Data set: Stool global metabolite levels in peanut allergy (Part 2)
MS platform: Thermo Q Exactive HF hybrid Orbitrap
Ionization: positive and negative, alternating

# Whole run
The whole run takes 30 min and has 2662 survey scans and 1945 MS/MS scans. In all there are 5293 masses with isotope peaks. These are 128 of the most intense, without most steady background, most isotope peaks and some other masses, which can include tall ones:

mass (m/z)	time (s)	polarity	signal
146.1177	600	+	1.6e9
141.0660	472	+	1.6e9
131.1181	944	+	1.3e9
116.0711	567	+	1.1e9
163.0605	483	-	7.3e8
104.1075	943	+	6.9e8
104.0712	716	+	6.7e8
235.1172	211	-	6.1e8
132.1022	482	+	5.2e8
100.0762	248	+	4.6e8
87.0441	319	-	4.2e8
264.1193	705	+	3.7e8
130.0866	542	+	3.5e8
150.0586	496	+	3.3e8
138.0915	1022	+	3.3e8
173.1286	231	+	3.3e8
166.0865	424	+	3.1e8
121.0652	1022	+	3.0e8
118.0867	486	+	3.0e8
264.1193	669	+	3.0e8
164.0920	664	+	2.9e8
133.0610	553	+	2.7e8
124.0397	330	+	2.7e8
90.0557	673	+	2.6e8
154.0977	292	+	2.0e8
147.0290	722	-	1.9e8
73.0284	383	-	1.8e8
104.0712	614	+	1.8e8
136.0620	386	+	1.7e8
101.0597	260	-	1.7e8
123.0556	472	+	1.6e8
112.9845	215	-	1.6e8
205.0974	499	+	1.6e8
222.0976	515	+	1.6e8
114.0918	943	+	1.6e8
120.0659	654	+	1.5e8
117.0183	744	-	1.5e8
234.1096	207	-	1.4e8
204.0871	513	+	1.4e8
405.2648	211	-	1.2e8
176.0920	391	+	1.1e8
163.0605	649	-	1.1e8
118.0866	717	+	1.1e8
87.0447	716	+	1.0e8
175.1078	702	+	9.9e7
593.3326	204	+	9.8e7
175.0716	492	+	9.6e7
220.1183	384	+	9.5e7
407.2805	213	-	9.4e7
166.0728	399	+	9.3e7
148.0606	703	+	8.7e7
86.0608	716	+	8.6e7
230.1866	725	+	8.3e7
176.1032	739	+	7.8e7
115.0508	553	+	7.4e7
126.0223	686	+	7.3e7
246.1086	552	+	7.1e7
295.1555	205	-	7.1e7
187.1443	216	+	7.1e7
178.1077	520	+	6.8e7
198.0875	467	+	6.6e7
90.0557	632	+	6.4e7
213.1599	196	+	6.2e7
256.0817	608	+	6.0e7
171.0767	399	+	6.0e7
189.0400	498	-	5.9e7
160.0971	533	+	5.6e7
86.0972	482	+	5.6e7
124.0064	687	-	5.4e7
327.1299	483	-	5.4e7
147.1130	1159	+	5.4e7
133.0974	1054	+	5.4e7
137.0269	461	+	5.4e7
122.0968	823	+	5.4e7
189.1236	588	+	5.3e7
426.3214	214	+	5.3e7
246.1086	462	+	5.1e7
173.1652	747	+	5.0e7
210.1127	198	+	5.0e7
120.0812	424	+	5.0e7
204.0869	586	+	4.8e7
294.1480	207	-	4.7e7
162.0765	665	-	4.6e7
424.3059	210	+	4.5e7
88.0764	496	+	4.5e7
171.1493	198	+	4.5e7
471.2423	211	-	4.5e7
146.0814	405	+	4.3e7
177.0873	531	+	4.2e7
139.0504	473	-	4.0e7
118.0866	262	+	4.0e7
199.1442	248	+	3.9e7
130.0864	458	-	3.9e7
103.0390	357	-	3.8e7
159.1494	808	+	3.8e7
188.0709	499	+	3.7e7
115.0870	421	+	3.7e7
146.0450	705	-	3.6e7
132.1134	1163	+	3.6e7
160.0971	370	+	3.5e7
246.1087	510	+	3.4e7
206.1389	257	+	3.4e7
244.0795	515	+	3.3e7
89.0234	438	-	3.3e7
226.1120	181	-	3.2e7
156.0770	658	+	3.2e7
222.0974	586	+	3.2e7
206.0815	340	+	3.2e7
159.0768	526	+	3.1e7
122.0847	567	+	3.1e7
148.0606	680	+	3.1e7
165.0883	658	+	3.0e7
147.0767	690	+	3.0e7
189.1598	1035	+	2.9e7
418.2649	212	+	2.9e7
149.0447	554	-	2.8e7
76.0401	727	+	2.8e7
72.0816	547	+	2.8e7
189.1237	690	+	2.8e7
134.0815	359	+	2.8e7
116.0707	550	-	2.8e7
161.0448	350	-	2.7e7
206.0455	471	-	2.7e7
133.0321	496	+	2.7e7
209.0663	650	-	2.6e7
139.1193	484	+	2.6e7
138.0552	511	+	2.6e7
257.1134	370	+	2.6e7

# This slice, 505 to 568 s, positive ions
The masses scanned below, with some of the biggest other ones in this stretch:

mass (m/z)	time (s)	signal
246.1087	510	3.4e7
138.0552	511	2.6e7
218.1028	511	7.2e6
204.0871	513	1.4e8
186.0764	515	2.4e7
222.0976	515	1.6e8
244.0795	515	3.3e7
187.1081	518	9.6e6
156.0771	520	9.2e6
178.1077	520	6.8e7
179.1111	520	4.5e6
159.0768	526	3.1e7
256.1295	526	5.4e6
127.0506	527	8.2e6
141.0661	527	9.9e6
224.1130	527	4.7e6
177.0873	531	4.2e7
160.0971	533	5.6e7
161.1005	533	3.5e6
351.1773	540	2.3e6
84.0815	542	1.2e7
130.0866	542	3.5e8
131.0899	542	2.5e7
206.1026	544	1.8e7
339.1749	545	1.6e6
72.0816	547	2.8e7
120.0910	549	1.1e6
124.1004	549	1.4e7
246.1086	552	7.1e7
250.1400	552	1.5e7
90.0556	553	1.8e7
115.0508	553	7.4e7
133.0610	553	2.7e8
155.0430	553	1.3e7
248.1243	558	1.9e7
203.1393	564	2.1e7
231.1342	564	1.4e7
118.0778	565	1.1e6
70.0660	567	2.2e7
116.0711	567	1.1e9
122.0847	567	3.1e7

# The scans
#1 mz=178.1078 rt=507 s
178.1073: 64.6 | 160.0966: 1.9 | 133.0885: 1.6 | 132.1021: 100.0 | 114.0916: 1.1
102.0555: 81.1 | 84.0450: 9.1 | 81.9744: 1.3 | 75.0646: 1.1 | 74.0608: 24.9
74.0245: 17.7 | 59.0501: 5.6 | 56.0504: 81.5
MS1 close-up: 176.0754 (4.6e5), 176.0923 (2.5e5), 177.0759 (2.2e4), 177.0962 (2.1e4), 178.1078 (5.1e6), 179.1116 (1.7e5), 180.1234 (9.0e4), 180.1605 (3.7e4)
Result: Ion C7H16NO4+, likely [M+H]+ of C7H15NO4; structure open.
Ranked candidates for C7H15NO4 [M+H]+:
2-amino-4-(2-methoxyethoxy)butanoic acid, COCCOCCC(N)C(=O)O 41%
something else 59%
Fragment ions:
178.1073 = C7H16NO4+ precursor
132.1021 = C6H14NO2+ (loss of CH2O2)
102.0555 = C4H8NO2+ (loss of C3H8O2)
84.0450 = C4H6NO+
74.0608 = C3H8NO+
74.0245 = C2H4NO2+
59.0501 = C3H7O+
56.0504 = C3H6N+

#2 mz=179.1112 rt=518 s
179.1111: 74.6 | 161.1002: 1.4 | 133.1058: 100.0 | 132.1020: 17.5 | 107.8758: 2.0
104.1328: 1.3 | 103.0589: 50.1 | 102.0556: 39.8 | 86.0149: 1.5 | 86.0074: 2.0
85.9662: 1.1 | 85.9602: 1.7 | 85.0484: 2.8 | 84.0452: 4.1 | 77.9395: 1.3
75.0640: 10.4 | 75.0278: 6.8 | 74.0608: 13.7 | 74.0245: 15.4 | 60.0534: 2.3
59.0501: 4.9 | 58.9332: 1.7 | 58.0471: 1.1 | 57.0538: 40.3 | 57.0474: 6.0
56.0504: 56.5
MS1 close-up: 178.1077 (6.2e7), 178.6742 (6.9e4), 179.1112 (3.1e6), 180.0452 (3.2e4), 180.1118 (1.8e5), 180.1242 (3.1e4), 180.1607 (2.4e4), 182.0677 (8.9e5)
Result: Ion formula C7H16NO4+; adduct and structure open. What was isolated is the M+1 isotope of that ion.

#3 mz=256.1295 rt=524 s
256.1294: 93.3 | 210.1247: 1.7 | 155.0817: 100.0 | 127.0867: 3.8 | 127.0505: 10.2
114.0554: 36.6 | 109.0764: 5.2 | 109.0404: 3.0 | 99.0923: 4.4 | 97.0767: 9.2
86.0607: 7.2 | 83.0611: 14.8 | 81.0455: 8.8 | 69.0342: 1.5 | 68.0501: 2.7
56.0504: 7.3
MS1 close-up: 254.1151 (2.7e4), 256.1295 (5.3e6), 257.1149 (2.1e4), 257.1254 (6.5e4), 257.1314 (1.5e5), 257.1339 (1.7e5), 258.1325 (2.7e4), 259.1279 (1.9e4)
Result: Ion formula C11H18N3O4+; adduct and structure open. Likely class: Carboxylic acids and derivatives.
Fragment ions:
256.1294 = C11H18N3O4+ precursor
155.0817 = C7H11N2O2+
127.0505 = C5H7N2O2+
114.0554 = C5H8NO2+
109.0764 = C6H9N2+
99.0923 = C5H11N2+
97.0767 = C5H9N2+
86.0607 = C4H8NO+
83.0611 = C4H7N2+
81.0455 = C4H5N2+
56.0504 = C3H6N+

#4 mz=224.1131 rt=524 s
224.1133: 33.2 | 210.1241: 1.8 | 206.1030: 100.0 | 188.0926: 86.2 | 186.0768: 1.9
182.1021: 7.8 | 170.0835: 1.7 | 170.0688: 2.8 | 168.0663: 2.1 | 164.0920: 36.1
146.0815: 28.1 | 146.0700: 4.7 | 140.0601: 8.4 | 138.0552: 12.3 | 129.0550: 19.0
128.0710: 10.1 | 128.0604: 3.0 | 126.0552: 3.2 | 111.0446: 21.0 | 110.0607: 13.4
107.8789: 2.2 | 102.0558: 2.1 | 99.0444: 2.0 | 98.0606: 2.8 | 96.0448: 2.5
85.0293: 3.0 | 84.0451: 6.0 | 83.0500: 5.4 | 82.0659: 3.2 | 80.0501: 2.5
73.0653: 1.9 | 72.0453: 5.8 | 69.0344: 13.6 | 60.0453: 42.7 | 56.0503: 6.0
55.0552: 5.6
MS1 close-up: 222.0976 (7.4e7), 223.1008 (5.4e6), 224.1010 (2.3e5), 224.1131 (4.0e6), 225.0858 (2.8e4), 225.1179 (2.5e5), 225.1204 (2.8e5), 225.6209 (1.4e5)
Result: Ion C8H18NO6+, likely [M+H]+ of C8H17NO6; structure open. Likely class: Organooxygen compounds.
Ranked candidates for C8H17NO6 [M+H]+:
N-(1,3,4,5,6-pentahydroxyhexan-2-yl)acetamide, CC(=O)NC(CO)C(O)C(O)C(O)CO 45%
N-[(2S,3R,4R,5R)-2,3,4,5,6-pentahydroxyhexyl]acetamide, CC(=O)NCC(O)C(O)C(O)C(O)CO 10%
CC(=O)NC(CO)C(O)C(CO)OCO 4%
something else 41%
Fragment ions:
224.1133 = C8H18NO6+ precursor
206.1030 = C8H16NO5+ (loss of H2O)
188.0926 = C8H14NO4+ (loss of 2 H2O)
182.1021 = C6H16NO5+ (loss of C2H2O)
164.0920 = C6H14NO4+ (loss of C2H4O2)
146.0815 = C6H12NO3+ (loss of C2H6O3)
138.0552 = C7H8NO2+
129.0550 = C6H9O3+
128.0710 = C6H10NO2+
111.0446 = C6H7O2+
110.0607 = C6H8NO+
84.0451 = C4H6NO+
83.0500 = C5H7O+
72.0453 = C3H6NO+
69.0344 = C4H5O+
60.0453 = C2H6NO+
56.0503 = C3H6N+
55.0552 = C4H7+

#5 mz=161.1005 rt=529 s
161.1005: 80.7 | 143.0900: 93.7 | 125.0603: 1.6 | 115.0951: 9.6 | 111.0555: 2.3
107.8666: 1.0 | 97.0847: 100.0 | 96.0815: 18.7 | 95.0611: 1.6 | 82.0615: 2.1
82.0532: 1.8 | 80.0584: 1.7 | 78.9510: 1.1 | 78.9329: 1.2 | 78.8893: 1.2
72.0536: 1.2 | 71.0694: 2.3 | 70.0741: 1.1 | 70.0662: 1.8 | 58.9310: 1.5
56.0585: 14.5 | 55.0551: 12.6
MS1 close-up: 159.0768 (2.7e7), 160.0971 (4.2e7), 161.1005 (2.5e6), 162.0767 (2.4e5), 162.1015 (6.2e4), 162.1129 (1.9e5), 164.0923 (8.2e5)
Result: Ion formula C7H14NO3+; adduct and structure open. What was isolated is the M+1 isotope of that ion.

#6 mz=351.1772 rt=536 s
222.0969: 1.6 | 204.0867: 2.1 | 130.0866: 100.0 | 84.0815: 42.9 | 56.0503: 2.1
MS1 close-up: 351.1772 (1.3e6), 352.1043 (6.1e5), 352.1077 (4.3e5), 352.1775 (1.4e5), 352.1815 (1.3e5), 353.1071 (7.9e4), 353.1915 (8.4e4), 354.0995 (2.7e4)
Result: Candidate ion formulas, none certain: C14H27N2O8+ 0.69. The first would be C14H26N2O8 as [M+H]+. Under C14H27N2O8+: fragment formulas: 130.0866 C6H12NO2+, 84.0815 C5H10N+.

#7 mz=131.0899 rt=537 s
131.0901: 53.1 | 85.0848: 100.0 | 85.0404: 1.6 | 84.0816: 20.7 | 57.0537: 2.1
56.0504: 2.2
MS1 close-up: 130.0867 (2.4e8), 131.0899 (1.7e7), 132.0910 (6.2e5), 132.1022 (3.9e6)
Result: Ion formula C6H12NO2+; adduct and structure open. What was isolated is the M+1 isotope of that ion.

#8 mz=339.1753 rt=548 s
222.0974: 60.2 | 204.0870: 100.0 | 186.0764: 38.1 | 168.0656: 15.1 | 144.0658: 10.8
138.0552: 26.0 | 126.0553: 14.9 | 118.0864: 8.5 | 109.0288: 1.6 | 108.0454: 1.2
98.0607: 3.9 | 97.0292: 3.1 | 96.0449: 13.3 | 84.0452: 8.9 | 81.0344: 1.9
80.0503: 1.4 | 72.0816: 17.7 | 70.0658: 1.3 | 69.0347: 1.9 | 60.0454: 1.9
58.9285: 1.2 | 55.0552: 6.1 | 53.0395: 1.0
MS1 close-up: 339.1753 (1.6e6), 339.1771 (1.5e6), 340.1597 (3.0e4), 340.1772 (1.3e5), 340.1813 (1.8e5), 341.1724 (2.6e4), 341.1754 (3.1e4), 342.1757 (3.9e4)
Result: Candidate ion formulas, none certain: C13H27N2O8+ 0.20. Small ions: 144.0658 C6H10NO3+, 126.0553 C6H8NO2+, 118.0864 C5H12NO2+, 96.0449 C5H6NO+, 84.0452 C4H6NO+, 72.0816 C4H10N+, 55.0552 C4H7+.

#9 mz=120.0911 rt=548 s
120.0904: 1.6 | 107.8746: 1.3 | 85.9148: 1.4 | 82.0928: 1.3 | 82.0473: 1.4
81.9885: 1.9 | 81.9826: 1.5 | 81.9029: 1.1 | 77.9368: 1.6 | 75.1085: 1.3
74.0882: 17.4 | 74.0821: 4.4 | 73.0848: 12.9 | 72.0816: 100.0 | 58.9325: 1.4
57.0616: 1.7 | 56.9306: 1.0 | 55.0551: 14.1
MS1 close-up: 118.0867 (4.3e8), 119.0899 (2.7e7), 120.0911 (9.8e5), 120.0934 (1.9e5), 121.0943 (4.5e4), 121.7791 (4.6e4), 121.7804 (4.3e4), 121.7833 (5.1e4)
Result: Small ions: 72.0816 C4H10N+, 55.0551 C4H7+.

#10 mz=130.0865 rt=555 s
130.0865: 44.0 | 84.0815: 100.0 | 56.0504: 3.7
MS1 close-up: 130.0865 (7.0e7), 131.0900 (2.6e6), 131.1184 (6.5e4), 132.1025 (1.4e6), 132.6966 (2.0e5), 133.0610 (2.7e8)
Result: [M+H]+ of C6H11NO2; best candidate, uncertain: Pipecolic acid, O=C(O)C1CCCCN1. Likely class: Carboxylic acids and derivatives.
Ranked candidates for C6H11NO2 [M+H]+:
Pipecolic acid, O=C(O)C1CCCCN1 67%
something else 33%
Fragment ions:
130.0865 = C6H12NO2+ precursor
84.0815 = C5H10N+ (loss of CH2O2)

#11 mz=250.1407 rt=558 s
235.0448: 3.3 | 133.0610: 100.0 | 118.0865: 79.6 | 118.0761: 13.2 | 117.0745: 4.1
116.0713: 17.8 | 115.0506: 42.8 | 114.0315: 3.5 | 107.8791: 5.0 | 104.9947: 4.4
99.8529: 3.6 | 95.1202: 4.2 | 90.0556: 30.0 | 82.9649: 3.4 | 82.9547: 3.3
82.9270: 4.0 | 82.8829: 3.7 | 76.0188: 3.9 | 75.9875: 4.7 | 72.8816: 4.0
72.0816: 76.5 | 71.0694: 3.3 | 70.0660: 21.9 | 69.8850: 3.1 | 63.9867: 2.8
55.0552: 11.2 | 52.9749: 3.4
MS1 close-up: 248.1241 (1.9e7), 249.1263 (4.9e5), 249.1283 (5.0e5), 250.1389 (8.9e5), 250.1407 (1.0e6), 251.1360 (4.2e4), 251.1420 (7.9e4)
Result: Candidate ion formulas, none certain: C9H20N3O5+ 0.24. Small ions: 118.0865 C5H12NO2+, 116.0713 C5H10NO2+, 115.0506 C4H7N2O2+, 90.0556 C3H8NO2+, 72.0816 C4H10N+, 70.0660 C4H8N+, 55.0552 C4H7+. Often a marker: 70.0660 (proline immonium); isomers are possible.

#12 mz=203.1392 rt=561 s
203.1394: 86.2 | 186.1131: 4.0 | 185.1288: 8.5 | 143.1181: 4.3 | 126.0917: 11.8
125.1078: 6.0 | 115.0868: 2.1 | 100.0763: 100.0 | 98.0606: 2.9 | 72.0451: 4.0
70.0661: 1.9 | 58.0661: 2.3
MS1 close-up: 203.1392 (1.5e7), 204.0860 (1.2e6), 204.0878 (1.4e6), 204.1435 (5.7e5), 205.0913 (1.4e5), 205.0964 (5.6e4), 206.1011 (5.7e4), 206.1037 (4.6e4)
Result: [M+H]+ of C9H18N2O3; best candidate, uncertain: N-Acetylisoputreanine, CC(=O)NCCCNCCCC(=O)O. Likely class: Carboxylic acids and derivatives.
Ranked candidates for C9H18N2O3 [M+H]+:
N-Acetylisoputreanine, CC(=O)NCCCNCCCC(=O)O 68%
something else 32%
Fragment ions:
203.1394 = C9H19N2O3+ precursor
186.1131 = C9H16NO3+ (loss of NH3)
185.1288 = C9H17N2O2+ (loss of H2O)
143.1181 = C7H15N2O+ (loss of C2H4O2)
126.0917 = C7H12NO+ (loss of C2H7NO2)
125.1078 = C7H13N2+ (loss of C2H6O3)
100.0763 = C5H10NO+
72.0451 = C3H6NO+

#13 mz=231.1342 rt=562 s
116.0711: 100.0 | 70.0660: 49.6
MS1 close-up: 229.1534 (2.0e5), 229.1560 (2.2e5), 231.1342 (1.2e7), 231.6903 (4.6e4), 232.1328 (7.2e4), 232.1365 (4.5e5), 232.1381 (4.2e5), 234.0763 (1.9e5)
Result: Ion formula C10H19N2O4+; adduct and structure open.
Fragment ions:
116.0711 = C5H10NO2+
70.0660 = C4H8N+

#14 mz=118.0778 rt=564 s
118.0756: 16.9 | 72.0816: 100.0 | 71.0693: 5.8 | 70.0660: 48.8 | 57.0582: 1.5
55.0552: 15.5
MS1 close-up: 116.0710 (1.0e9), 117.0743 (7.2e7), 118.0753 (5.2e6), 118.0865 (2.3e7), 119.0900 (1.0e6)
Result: Small ions: 55.0552 C4H7+. The spectrum may be mixed.

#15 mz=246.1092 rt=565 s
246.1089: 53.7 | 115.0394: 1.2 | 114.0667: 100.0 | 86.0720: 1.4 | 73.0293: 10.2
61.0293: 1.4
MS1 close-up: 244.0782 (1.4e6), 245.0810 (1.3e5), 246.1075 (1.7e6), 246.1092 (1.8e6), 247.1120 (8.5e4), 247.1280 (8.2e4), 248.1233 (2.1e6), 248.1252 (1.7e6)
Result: Tentative composition C9H16N3O5+.
Fragment ions:
246.1089 = C9H16N3O5+ precursor
114.0667 = C4H8N3O+
73.0293 = C3H5O2+

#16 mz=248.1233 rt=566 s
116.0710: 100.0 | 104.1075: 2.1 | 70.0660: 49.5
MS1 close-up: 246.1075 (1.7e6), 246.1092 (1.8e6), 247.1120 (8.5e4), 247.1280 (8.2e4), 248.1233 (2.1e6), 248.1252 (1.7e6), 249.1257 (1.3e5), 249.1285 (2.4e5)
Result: Tentative composition C9H18N3O5+.
Fragment ions:
116.0710 = C5H10NO2+
70.0660 = C4H8N+

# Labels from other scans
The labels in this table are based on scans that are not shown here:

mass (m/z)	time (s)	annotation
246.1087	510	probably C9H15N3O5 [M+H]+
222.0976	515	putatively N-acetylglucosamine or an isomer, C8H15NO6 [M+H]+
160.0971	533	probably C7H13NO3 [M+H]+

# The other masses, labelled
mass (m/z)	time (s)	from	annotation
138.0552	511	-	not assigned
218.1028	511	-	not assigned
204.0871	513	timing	probably [M+H-H2O]+ of the molecule that gives 222.0976 (putatively N-acetylglucosamine or an isomer)
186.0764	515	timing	probably [M+H-2H2O]+ of the molecule that gives 222.0976 (putatively N-acetylglucosamine or an isomer)
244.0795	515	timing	probably [M+Na]+ of the molecule that gives 222.0976 (putatively N-acetylglucosamine or an isomer)
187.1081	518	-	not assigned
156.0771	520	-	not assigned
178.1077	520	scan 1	probably C7H15NO4 [M+H]+
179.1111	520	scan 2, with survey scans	probably an isotope peak of 178.1077
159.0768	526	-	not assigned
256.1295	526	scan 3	C11H18N3O4+
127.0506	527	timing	probably an in-source fragment of the molecule that gives 256.1295 (C11H18N3O4+)
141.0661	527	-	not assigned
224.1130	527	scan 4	probably C8H17NO6 [M+H]+
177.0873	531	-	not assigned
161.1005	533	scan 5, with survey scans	probably an isotope peak of 160.0971
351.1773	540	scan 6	not assigned
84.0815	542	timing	probably an in-source fragment of the molecule that gives 130.0866 (tentatively Pipecolic acid)
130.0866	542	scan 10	tentatively Pipecolic acid, C6H11NO2 [M+H]+
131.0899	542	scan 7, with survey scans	probably an isotope peak of 130.0866
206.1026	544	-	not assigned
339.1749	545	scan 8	not assigned
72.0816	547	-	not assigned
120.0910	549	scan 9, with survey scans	probably an isotope peak of 118.0867
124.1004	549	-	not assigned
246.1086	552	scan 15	tentatively C9H16N3O5+
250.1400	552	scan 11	not assigned
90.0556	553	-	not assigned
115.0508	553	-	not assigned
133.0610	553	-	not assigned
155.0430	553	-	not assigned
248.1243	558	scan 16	tentatively C9H18N3O5+
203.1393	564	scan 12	tentatively N-Acetylisoputreanine, C9H18N2O3 [M+H]+
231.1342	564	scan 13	C10H19N2O4+
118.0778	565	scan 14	not assigned
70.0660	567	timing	probably an in-source fragment of the molecule that gives 231.1342 (C10H19N2O4+)
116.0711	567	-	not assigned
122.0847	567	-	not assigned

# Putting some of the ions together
- At 515 s, 4 masses probably come from one molecule, putatively N-acetylglucosamine or an isomer (C8H15NO6): 222.0976 [M+H]+, 244.0795 [M+Na]+, 204.0871 [M+H-H2O]+ and 186.0764 [M+H-2H2O]+.
- At 542 s, 2 masses probably come from one molecule, tentatively Pipecolic acid (C6H11NO2): 130.0866 [M+H]+ and 84.0815 fragment.